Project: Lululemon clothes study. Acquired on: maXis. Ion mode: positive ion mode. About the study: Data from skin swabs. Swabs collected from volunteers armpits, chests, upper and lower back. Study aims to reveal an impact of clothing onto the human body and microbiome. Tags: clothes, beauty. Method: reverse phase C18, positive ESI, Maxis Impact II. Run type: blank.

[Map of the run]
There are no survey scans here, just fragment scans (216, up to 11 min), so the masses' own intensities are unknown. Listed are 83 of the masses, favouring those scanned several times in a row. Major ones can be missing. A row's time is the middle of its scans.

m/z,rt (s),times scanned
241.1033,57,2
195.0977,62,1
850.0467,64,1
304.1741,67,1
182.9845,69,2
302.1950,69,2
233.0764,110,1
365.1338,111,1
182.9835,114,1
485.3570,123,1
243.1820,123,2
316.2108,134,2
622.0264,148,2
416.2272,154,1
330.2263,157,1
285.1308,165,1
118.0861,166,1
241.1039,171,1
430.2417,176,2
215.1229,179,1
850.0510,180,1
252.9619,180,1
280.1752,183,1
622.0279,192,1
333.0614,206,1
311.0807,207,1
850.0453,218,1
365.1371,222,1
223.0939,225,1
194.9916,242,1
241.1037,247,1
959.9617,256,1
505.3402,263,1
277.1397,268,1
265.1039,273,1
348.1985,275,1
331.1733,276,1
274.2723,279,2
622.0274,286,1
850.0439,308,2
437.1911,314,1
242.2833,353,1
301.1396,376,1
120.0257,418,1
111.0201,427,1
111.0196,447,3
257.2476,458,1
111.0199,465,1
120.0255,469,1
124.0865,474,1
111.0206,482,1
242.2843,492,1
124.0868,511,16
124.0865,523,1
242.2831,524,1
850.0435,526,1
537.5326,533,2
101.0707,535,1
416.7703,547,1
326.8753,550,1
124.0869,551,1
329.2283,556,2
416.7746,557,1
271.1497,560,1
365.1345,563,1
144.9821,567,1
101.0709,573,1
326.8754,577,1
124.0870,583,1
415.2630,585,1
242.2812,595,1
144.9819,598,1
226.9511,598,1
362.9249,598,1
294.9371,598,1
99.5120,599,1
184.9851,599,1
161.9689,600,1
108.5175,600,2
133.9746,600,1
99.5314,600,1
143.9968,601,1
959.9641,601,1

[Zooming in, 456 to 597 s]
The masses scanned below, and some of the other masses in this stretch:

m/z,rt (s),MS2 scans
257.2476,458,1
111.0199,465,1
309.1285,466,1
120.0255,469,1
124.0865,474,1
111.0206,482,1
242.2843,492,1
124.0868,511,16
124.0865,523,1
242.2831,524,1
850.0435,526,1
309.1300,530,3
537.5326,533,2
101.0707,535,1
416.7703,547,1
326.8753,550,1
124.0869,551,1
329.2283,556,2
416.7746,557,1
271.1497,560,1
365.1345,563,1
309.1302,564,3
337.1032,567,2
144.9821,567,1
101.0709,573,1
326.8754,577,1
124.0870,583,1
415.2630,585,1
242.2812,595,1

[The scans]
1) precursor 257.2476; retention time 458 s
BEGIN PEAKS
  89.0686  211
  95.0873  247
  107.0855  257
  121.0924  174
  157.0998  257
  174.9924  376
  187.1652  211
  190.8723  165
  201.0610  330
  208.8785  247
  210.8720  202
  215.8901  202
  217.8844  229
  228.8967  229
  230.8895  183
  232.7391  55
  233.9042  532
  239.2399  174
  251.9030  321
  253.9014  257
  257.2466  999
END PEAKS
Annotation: Ion formula probably C16H33O2+. A better scan would help confirm this. Some main peaks are unassigned, so the spectrum may be mixed.

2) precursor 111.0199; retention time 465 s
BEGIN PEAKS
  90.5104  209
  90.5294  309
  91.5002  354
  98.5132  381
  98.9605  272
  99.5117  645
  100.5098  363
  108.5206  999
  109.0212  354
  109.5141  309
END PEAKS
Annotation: Ion formula C2H8O3P+; adduct and structure open. A better scan would help confirm this. Some main peaks are unassigned, so the spectrum may be mixed.

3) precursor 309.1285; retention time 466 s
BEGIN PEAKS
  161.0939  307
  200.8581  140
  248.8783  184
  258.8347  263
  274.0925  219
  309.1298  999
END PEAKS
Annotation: Ion formula probably C14H22NaO6+. Another ion of the same compound would help confirm this.

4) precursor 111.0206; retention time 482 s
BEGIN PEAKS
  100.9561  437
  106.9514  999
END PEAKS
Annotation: Ion formula probably C2H8O3P+. A better scan would help confirm this.

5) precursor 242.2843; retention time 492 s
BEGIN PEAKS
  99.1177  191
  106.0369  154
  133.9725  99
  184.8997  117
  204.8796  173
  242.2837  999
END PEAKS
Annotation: Ion formula C16H36N+; adduct and structure open.

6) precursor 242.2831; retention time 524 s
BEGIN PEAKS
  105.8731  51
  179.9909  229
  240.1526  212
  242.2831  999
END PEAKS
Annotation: Ion formula probably C16H36N+.

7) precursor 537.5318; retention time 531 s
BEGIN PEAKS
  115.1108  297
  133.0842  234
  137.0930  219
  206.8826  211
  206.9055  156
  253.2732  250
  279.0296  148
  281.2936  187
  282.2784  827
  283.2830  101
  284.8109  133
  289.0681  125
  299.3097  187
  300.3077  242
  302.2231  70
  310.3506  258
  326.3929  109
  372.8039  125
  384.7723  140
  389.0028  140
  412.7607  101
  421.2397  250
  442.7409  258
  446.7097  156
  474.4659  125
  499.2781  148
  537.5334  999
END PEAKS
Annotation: Ion formula C34H69N2O2+; adduct and structure open. A better scan would help confirm this. Some main peaks are unassigned, so the spectrum may be mixed.

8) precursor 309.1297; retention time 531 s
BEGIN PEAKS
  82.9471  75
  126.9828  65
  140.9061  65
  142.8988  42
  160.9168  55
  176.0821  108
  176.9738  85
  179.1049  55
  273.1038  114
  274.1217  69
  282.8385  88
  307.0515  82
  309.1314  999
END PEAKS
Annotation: Ion formula probably C14H22NaO6+. Another ion of the same compound would help confirm this.

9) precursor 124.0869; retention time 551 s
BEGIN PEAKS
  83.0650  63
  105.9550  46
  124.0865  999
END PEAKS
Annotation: Ion formula C6H10N3+; adduct and structure open. A better scan would help confirm this.

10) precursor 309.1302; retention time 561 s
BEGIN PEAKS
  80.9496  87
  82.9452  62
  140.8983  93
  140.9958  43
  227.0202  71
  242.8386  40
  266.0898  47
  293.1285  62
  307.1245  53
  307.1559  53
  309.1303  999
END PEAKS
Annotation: Ion formula probably C14H22NaO6+. Another ion of the same compound would help confirm this.

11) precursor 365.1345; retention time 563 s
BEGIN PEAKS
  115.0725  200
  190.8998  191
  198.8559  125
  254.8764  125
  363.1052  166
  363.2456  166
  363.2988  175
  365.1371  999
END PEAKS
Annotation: Ion formula probably C20H22NaO5+. Another ion of the same compound would help confirm this.

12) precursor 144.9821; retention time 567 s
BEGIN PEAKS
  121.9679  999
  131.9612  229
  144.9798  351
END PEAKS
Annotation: Ion formula C5H2N2NaS+; adduct and structure open. A better scan would help confirm this. Some main peaks are unassigned, so the spectrum may be mixed.

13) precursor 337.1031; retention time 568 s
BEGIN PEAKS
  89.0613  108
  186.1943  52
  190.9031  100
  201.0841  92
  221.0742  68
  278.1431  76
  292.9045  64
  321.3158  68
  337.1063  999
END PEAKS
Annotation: Ion formula probably C18H18NaO5+. Another ion of the same compound would help confirm this.

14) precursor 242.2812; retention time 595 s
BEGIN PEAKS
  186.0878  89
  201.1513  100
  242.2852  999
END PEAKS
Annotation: Ion formula probably C16H36N+. A better scan would help confirm this.

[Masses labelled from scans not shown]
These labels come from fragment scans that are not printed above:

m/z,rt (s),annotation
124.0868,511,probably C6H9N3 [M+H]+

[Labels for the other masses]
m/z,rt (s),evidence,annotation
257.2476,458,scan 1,tentatively C16H33O2+ (the spectrum may be mixed)
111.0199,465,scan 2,probably C2H8O3P+ (the spectrum may be mixed)
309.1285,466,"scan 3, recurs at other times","tentatively C14H22NaO6+ (perhaps background, or a peak's tail)"
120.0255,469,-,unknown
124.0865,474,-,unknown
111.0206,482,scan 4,tentatively C2H8O3P+
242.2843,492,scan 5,probably C16H36N+
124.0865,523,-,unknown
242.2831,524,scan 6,tentatively C16H36N+
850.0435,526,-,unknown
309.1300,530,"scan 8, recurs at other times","tentatively C14H22NaO6+ (perhaps background, or a peak's tail)"
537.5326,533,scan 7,probably C34H69N2O2+ (the spectrum may be mixed)
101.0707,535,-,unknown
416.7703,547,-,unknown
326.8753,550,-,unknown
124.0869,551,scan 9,probably C6H10N3+
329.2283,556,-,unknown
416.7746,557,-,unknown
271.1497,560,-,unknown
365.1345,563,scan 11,tentatively C20H22NaO5+
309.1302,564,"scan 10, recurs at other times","tentatively C14H22NaO6+ (perhaps background, or a peak's tail)"
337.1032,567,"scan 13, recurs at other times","tentatively C18H18NaO5+ (perhaps background, or a peak's tail)"
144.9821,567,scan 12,probably C5H2N2NaS+ (the spectrum may be mixed)
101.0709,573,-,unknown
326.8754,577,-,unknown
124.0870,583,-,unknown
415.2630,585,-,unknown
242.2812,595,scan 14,tentatively C16H36N+